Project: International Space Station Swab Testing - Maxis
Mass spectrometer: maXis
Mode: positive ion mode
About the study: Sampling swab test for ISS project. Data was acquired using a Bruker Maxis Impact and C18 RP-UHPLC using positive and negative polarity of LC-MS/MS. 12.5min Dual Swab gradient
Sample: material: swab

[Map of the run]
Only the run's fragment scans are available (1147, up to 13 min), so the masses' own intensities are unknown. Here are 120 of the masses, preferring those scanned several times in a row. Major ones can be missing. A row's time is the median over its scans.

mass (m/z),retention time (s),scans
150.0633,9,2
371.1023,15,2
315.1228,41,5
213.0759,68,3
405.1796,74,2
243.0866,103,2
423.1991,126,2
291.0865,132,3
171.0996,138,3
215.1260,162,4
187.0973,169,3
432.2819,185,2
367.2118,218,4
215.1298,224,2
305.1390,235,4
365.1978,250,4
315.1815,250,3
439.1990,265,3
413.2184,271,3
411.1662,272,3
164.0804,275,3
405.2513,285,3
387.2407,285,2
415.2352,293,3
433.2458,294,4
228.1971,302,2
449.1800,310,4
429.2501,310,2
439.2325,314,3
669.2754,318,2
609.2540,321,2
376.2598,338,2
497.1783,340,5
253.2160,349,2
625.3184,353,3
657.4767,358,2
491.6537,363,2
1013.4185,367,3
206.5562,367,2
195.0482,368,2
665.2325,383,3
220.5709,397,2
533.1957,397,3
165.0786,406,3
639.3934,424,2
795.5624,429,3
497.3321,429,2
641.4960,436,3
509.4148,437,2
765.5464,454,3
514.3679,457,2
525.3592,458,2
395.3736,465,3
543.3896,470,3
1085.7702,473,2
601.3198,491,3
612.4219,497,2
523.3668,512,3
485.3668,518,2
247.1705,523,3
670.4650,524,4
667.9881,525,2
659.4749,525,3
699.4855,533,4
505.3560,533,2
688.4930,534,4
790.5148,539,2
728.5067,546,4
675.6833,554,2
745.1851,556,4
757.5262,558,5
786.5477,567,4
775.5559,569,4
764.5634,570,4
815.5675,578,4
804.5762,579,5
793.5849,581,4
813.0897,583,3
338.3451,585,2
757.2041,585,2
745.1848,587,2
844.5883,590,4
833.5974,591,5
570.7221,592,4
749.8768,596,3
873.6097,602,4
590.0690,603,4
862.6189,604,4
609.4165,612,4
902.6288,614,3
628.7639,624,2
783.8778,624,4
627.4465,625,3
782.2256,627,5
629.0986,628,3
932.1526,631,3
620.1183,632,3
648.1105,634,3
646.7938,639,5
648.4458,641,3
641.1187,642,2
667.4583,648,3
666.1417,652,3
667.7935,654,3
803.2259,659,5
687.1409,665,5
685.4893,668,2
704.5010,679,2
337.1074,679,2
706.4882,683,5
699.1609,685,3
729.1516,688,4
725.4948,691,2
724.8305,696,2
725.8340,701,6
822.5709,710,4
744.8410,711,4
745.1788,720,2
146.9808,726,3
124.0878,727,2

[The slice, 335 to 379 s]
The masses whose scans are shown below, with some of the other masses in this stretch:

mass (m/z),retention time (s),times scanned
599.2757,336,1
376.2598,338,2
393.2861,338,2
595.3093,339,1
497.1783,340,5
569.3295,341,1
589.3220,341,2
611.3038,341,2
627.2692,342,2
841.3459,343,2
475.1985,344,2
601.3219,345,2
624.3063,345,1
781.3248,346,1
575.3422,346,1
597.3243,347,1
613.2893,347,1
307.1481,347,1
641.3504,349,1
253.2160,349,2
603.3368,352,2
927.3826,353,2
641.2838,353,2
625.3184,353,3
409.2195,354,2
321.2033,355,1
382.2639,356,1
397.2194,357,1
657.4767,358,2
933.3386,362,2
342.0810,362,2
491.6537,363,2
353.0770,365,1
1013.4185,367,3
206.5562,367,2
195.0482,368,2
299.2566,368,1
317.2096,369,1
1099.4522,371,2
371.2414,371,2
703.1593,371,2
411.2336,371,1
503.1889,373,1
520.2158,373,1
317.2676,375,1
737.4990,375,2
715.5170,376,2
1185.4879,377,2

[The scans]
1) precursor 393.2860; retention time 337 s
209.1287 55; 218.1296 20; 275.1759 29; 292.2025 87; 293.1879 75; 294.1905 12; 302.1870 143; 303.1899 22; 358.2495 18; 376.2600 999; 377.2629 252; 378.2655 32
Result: Tentatively CC(C)(C)C(=O)Nc1cc(NC(=O)C(C)(C)C)cc(NC(=O)C(C)(C)C)c1 (C21H33N3O3, [M+NH4]+).
Chance of each structure for C21H33N3O3 [M+NH4]+:
  CC(C)(C)C(=O)Nc1cc(NC(=O)C(C)(C)C)cc(NC(=O)C(C)(C)C)c1 (67%)
  N-[3,5-bis(2-methylbutanoylamino)phenyl]-2-methylbutanamide, CCC(C)C(=O)Nc1cc(NC(=O)C(C)CC)cc(NC(=O)C(C)CC)c1 (5%)
  other (28%)
Peak formulas, by exact mass:
  376.2600 C21H34N3O3+
  293.1879 C16H25N2O3+
  292.2025 C16H26N3O2+
  209.1287 C11H17N2O2+

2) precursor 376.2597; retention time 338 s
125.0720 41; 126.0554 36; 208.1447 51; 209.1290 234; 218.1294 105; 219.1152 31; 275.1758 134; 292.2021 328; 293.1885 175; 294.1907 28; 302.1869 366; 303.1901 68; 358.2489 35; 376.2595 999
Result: Comes out with scan 1, and together they fit one molecule, C21H33N3O3, as [M+NH4]+ there and [M+H]+ here. Likely CC(C)(C)C(=O)Nc1cc(NC(=O)C(C)(C)C)cc(NC(=O)C(C)(C)C)c1 (C21H33N3O3, [M+H]+).
Chance of each structure for C21H33N3O3 [M+H]+:
  CC(C)(C)C(=O)Nc1cc(NC(=O)C(C)(C)C)cc(NC(=O)C(C)(C)C)c1 (71%)
  other (29%)
Peak formulas, by exact mass:
  376.2595 precursor
  358.2489 C21H32N3O2+
  302.1869 C17H24N3O2+
  292.2021 C16H26N3O2+
  275.1758 C16H23N2O2+
  219.1152 C12H15N2O2+
  218.1294 C12H16N3O+
  209.1290 C11H17N2O2+
  208.1447 C11H18N3O+
  126.0554 C6H8NO2+
  125.0720 C6H9N2O+

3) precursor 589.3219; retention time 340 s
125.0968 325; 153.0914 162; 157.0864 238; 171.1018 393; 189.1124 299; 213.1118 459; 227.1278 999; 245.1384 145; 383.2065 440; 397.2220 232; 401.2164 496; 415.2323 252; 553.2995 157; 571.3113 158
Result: Best ion formula, uncertain: C29H49O12+.
Peak formulas, by exact mass:
  571.3113 C29H47O11+
  553.2995 C29H45O10+
  415.2323 C21H35O8+
  401.2164 C20H33O8+
  397.2220 C21H33O7+
  383.2065 C20H31O7+
  245.1384 C12H21O5+
  227.1278 C12H19O4+
  213.1118 C11H17O4+
  189.1124 C9H17O4+
  171.1018 C9H15O3+
  157.0864 C8H13O3+
  153.0914 C9H13O2+
  125.0968 C8H13O+

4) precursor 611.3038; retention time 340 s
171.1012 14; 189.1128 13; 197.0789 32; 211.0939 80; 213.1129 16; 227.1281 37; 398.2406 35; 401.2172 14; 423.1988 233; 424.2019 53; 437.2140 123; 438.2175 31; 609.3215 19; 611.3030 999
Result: Best ion formula, uncertain: C29H48NaO12+.
Peak formulas, by exact mass:
  611.3030 precursor
  211.0939 C9H16NaO4+
  197.0789 C8H14NaO4+
  189.1128 C9H17O4+

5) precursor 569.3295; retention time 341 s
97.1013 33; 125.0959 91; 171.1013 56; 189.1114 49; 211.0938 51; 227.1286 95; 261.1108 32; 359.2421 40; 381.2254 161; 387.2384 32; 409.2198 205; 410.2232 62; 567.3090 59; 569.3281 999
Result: Best ion formula, uncertain: C28H50NaO10+.
Peak formulas, by exact mass:
  569.3281 precursor
  409.2198 C20H34NaO7+
  211.0938 C9H16NaO4+
  189.1114 C9H17O4+
  97.1013 C7H13+

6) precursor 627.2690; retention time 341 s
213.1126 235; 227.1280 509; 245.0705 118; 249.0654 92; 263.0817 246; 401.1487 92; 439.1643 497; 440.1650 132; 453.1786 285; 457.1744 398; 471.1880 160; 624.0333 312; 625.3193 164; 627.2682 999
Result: Best ion formula, uncertain: C36H39N2O8+. This ion alone may not settle the call.
Peak formulas, by exact mass:
  627.2682 precursor
  471.1880 C28H27N2O5+
  457.1744 C27H25N2O5+
  453.1786 C28H25N2O4+
  439.1643 C27H23N2O4+
  401.1487 C24H21N2O4+
  263.0817 C16H11N2O2+
  249.0654 C15H9N2O2+
  245.0705 C16H9N2O+
  227.1280 C12H19O4+
  213.1126 C11H17O4+

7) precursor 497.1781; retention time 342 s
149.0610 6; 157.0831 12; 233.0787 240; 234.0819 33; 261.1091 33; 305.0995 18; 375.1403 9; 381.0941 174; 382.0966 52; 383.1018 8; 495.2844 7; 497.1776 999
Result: Ion C25H30NaO9+, likely [M+Na]+ of C25H30O9; structure open.
Peak formulas, by exact mass:
  497.1776 precursor
  381.0941 C19H18NaO7+
  261.1091 C13H18NaO4+
  233.0787 C11H14NaO4+
  157.0831 C6H14NaO3+

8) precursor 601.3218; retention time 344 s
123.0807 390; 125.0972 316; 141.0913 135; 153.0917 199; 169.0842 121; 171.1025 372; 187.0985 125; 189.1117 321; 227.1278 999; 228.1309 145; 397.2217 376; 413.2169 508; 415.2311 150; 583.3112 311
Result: Ion C30H49O12+, likely [M+H]+ of C30H48O12; structure open.
Peak formulas, by exact mass:
  583.3112 C30H47O11+
  415.2311 C21H35O8+
  413.2169 C21H33O8+
  397.2217 C21H33O7+
  227.1278 C12H19O4+
  189.1117 C9H17O4+
  187.0985 C9H15O4+
  171.1025 C9H15O3+
  153.0917 C9H13O2+
  141.0913 C8H13O2+
  125.0972 C8H13O+
  123.0807 C8H11O+

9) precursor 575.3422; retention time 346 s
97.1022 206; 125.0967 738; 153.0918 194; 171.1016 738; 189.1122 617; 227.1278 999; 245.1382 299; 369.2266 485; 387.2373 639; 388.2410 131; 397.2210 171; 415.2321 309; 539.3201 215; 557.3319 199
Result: Best ion formula, uncertain: C29H51O11+.
Peak formulas, by exact mass:
  557.3319 C29H49O10+
  539.3201 C29H47O9+
  415.2321 C21H35O8+
  397.2210 C21H33O7+
  387.2373 C20H35O7+
  369.2266 C20H33O6+
  245.1382 C12H21O5+
  227.1278 C12H19O4+
  189.1122 C9H17O4+
  171.1016 C9H15O3+
  153.0918 C9H13O2+
  125.0967 C8H13O+
  97.1022 C7H13+

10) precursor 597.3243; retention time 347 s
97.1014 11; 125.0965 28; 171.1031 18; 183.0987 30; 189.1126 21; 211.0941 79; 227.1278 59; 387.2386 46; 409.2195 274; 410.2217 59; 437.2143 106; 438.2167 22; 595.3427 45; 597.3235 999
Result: Best ion formula, uncertain: C29H50NaO11+.
Peak formulas, by exact mass:
  597.3235 precursor
  437.2143 C21H34NaO8+
  211.0941 C9H16NaO4+
  189.1126 C9H17O4+
  183.0987 C8H16NaO3+
  171.1031 C9H15O3+
  125.0965 C8H13O+
  97.1014 C7H13+

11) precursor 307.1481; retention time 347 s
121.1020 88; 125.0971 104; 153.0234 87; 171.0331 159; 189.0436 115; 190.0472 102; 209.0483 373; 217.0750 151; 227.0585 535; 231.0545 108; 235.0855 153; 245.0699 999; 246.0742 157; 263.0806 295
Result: Likely calcium adduct ion: CaC12H29NO3S+.

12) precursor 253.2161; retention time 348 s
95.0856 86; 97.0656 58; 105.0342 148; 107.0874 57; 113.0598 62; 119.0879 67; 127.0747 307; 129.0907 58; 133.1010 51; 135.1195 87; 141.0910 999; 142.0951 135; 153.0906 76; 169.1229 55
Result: Ion C16H29O2+, likely [M+H]+ of C16H28O2; structure open.
Peak formulas, by exact mass:
  169.1229 C10H17O2+
  153.0906 C9H13O2+
  141.0910 C8H13O2+
  133.1010 C10H13+
  129.0907 C7H13O2+
  127.0747 C7H11O2+
  113.0598 C6H9O2+
  107.0874 C8H11+
  97.0656 C6H9O+
  95.0856 C7H11+

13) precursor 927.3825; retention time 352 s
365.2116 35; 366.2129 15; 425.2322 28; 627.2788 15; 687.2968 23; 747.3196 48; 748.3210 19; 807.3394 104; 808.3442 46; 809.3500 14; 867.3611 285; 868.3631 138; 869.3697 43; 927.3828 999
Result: Losses from the precursor: C2H4O2 to 867.3611, C6H12O6 to 747.3196.

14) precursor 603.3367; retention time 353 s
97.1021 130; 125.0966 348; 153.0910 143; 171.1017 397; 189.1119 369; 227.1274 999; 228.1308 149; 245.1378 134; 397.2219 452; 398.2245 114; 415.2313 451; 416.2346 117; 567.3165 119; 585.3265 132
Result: Best ion formula, uncertain: C30H51O12+.
Peak formulas, by exact mass:
  585.3265 C30H49O11+
  567.3165 C30H47O10+
  415.2313 C21H35O8+
  397.2219 C21H33O7+
  245.1378 C12H21O5+
  227.1274 C12H19O4+
  189.1119 C9H17O4+
  171.1017 C9H15O3+
  153.0910 C9H13O2+
  125.0966 C8H13O+
  97.1021 C7H13+

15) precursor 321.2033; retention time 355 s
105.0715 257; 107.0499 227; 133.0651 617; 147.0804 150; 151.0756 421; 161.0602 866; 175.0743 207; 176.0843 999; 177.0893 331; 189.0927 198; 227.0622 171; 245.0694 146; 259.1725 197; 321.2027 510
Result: Candidate ion formulas, none certain: C19H29O4+ 0.14.

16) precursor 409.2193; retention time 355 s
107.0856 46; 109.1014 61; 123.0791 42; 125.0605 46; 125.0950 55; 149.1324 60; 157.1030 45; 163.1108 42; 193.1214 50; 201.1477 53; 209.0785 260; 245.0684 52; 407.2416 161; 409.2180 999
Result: Not annotated.

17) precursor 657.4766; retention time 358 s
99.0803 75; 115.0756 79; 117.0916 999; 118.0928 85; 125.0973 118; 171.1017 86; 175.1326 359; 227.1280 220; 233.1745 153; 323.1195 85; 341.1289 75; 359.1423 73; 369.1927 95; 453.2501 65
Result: Likely PPG (11), CC(O)COC(C)COC(C)COC(C)COC(C)COC(C)COC(C)COC(C)COC(C)COC(C)COC(C)CO (C33H68O12, [M+H]+).
Chance of each structure for C33H68O12 [M+H]+:
  PPG (11), CC(O)COC(C)COC(C)COC(C)COC(C)COC(C)COC(C)COC(C)COC(C)COC(C)COC(C)CO (85%)
  other (15%)
Peak formulas, by exact mass:
  233.1745 C12H25O4+
  227.1280 C12H19O4+
  175.1326 C9H19O3+
  171.1017 C9H15O3+
  125.0973 C8H13O+
  117.0916 C6H13O2+
  115.0756 C6H11O2+
  99.0803 C6H11O+

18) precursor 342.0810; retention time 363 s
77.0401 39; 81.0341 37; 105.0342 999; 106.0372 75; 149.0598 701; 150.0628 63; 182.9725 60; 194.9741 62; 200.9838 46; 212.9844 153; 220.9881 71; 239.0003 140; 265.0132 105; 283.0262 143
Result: Likely calcium adduct ion: CaC17H19N2OCl+.

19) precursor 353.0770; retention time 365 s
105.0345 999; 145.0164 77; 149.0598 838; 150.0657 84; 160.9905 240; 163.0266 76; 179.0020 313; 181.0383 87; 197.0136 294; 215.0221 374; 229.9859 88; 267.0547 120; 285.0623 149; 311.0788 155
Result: Likely Diethylene glycol dibenzoate, O=C(OCCOCCOC(=O)c1ccccc1)c1ccccc1 (C18H18O5, [M+K]+). Class: Benzene and substituted derivatives.
Chance of each structure for C18H18O5 [M+K]+:
  Diethylene glycol dibenzoate, O=C(OCCOCCOC(=O)c1ccccc1)c1ccccc1 (85%)
  other (15%)
Peak formulas, by exact mass:
  149.0598 C9H9O2+
  105.0345 C7H5O+ benzoyl

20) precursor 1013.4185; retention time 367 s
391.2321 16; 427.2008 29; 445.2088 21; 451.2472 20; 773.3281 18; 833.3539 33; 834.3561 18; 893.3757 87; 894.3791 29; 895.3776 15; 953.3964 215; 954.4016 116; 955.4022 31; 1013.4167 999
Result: Losses from the precursor: C2H4O2 to 953.3964, C6H12O6 to 833.3539.

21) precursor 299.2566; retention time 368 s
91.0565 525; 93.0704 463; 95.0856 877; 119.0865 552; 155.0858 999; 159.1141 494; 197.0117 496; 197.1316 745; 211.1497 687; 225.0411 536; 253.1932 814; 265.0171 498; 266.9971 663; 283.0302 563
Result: Unknown.

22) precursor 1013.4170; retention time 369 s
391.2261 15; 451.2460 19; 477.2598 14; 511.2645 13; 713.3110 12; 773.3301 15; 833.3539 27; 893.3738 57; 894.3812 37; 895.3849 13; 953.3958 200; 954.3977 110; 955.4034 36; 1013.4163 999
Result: Losses from the precursor: C2H4O2 to 953.3958, C6H12O6 to 833.3539.

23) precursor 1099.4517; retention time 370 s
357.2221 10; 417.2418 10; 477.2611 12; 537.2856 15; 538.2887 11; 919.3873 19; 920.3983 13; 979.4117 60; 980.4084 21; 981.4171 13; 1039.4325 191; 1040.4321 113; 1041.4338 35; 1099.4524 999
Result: Losses from the precursor: C2H4O2 to 1039.4325, C6H12O6 to 919.3873.

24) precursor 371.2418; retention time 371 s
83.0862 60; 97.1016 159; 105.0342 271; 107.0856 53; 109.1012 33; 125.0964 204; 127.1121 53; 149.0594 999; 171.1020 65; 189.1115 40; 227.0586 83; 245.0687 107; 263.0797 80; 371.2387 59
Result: Low-mass fragments fit 97.1016 C7H13+, 83.0862 C6H11+.

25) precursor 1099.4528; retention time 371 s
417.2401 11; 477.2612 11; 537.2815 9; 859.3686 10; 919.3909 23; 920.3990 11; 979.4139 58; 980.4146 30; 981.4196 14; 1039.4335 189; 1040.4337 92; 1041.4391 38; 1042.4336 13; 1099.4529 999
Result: Losses from the precursor: C2H4O2 to 1039.4335, C6H12O6 to 919.3909.

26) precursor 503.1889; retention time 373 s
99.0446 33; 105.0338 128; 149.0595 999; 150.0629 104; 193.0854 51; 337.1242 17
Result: Ion formula C26H31O10+; adduct and structure open. This scan alone may not settle the call.
Peak formulas, by exact mass:
  193.0854 C11H13O3+
  149.0595 C9H9O2+
  105.0338 C7H5O+

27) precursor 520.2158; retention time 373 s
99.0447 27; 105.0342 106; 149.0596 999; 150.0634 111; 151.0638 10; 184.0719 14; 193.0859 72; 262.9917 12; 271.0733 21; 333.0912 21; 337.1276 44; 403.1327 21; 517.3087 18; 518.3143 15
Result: Ion C26H34NO10+, likely [M+NH4]+ of C26H30O10; structure open. This scan alone may not settle the call.
Chance of each structure for C26H30O10 [M+NH4]+:
  O=C(CCC(=O)OCCOCCOC(=O)c1ccccc1)OCCOCCOC(=O)c1ccccc1 (in silico) (19%)
  other (81%)
Peak formulas, by exact mass:
  337.1276 C17H21O7+
  193.0859 C11H13O3+
  149.0596 C9H9O2+
  105.0342 C7H5O+

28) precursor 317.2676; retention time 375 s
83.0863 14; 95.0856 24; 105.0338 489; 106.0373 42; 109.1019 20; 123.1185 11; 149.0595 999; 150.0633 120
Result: Ion C18H37O4+, likely [M+H]+ of C18H36O4; structure open.

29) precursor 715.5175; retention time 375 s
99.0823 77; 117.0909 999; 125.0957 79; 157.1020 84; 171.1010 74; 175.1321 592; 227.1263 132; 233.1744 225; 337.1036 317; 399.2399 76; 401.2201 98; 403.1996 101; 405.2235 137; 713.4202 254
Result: Tentatively PPG (12), CC(O)COC(C)COC(C)COC(C)COC(C)COC(C)COC(C)COC(C)COC(C)COC(C)COC(C)COC(C)CO or a related isomer (C36H74O13, [M+H]+).
Chance of each structure for C36H74O13 [M+H]+:
  PPG (12), CC(O)COC(C)COC(C)COC(C)COC(C)COC(C)COC(C)COC(C)COC(C)COC(C)COC(C)COC(C)CO (37%)
  other (63%)
Peak formulas, by exact mass:
  233.1744 C12H25O4+
  227.1263 C12H19O4+
  175.1321 C9H19O3+
  171.1010 C9H15O3+
  157.1020 C12H13+
  125.0957 C8H13O+
  117.0909 C6H13O2+
  99.0823 C6H11O+

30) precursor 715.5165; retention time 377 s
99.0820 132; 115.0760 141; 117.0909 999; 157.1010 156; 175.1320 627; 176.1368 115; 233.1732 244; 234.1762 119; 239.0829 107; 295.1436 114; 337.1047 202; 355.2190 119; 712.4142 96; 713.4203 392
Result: Tentatively PPG (12), CC(O)COC(C)COC(C)COC(C)COC(C)COC(C)COC(C)COC(C)COC(C)COC(C)COC(C)COC(C)CO or a related isomer (C36H74O13, [M+H]+).
Chance of each structure for C36H74O13 [M+H]+:
  PPG (12), CC(O)COC(C)COC(C)COC(C)COC(C)COC(C)COC(C)COC(C)COC(C)COC(C)COC(C)COC(C)CO (37%)
  other (63%)
Peak formulas, by exact mass:
  233.1732 C12H25O4+
  175.1320 C9H19O3+
  157.1010 C12H13+
  117.0909 C6H13O2+
  115.0760 C6H11O2+
  99.0820 C6H11O+

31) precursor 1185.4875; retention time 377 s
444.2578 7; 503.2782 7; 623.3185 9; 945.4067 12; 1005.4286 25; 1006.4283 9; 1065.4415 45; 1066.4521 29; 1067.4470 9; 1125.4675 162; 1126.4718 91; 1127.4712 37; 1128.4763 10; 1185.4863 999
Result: Losses from the precursor: C2H4O2 to 1125.4675, C6H12O6 to 1005.4286.

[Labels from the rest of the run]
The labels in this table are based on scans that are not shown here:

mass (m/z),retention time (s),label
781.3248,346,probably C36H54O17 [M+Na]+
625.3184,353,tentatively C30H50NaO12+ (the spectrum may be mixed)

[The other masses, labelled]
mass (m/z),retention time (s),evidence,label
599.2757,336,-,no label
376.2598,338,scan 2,"likely CC(C)(C)C(=O)Nc1cc(NC(=O)C(C)(C)C)cc(NC(=O)C(C)(C)C)c1, C21H33N3O3 [M+H]+, usually a lab contaminant"
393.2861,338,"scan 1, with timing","probably [M+NH4]+ of the molecule that gives 376.2598 (C21H33N3O3), usually a lab contaminant"
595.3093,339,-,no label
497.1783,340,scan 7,probably C25H30O9 [M+Na]+
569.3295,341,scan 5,tentatively C28H50NaO10+
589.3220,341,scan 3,tentatively C29H49O12+
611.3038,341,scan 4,tentatively C29H48NaO12+
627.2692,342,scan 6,tentatively C36H39N2O8+
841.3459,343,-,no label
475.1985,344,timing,probably [M+H]+ of the molecule that gives 497.1783 (C25H30O9)
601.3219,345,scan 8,probably C30H48O12 [M+H]+
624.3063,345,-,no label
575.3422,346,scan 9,tentatively C29H51O11+
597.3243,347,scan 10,tentatively C29H50NaO11+
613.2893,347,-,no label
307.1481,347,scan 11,probably a calcium adduct ion
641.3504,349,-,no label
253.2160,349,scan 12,probably C16H28O2 [M+H]+
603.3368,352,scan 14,tentatively C30H51O12+
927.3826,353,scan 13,no label
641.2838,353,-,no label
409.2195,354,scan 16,no label
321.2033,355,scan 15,no label
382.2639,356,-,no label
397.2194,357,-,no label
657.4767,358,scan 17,"likely PPG (11), C33H68O12 [M+H]+, usually a lab contaminant"
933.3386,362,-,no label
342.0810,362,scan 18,probably a calcium adduct ion
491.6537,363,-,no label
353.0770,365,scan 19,"likely Diethylene glycol dibenzoate, C18H18O5 [M+K]+, usually a lab contaminant"
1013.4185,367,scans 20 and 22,no label
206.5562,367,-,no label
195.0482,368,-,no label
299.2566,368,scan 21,no label
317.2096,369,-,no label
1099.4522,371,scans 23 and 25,no label
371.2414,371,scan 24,no label
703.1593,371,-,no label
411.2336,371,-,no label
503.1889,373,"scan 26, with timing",probably [M+H]+ of the molecule that gives 520.2158 (C26H30O10)
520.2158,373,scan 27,probably C26H30O10 [M+NH4]+
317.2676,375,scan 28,probably C18H36O4 [M+H]+
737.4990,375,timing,"probably [M+Na]+ of the molecule that gives 715.5170 (tentatively PPG (12) or an isomer), usually a lab contaminant"
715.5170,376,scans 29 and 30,"tentatively PPG (12) or an isomer, C36H74O13 [M+H]+, usually a lab contaminant"
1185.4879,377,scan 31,no label

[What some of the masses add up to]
- At 338 s, 2 masses probably come from one molecule, likely CC(C)(C)C(=O)Nc1cc(NC(=O)C(C)(C)C)cc(NC(=O)C(C)(C)C)c1 (C21H33N3O3), usually a lab contaminant: 376.2598 [M+H]+ and 393.2861 [M+NH4]+.
- At 340 s, 2 masses probably come from one molecule, C25H30O9: 497.1783 [M+Na]+ and 475.1985 [M+H]+.
- At 373 s, 2 masses probably come from one molecule, C26H30O10: 520.2158 [M+NH4]+ and 503.1889 [M+H]+.
- At 376 s, 2 masses probably come from one molecule, tentatively PPG (12) or an isomer (C36H74O13), usually a lab contaminant: 715.5170 [M+H]+ and 737.4990 [M+Na]+.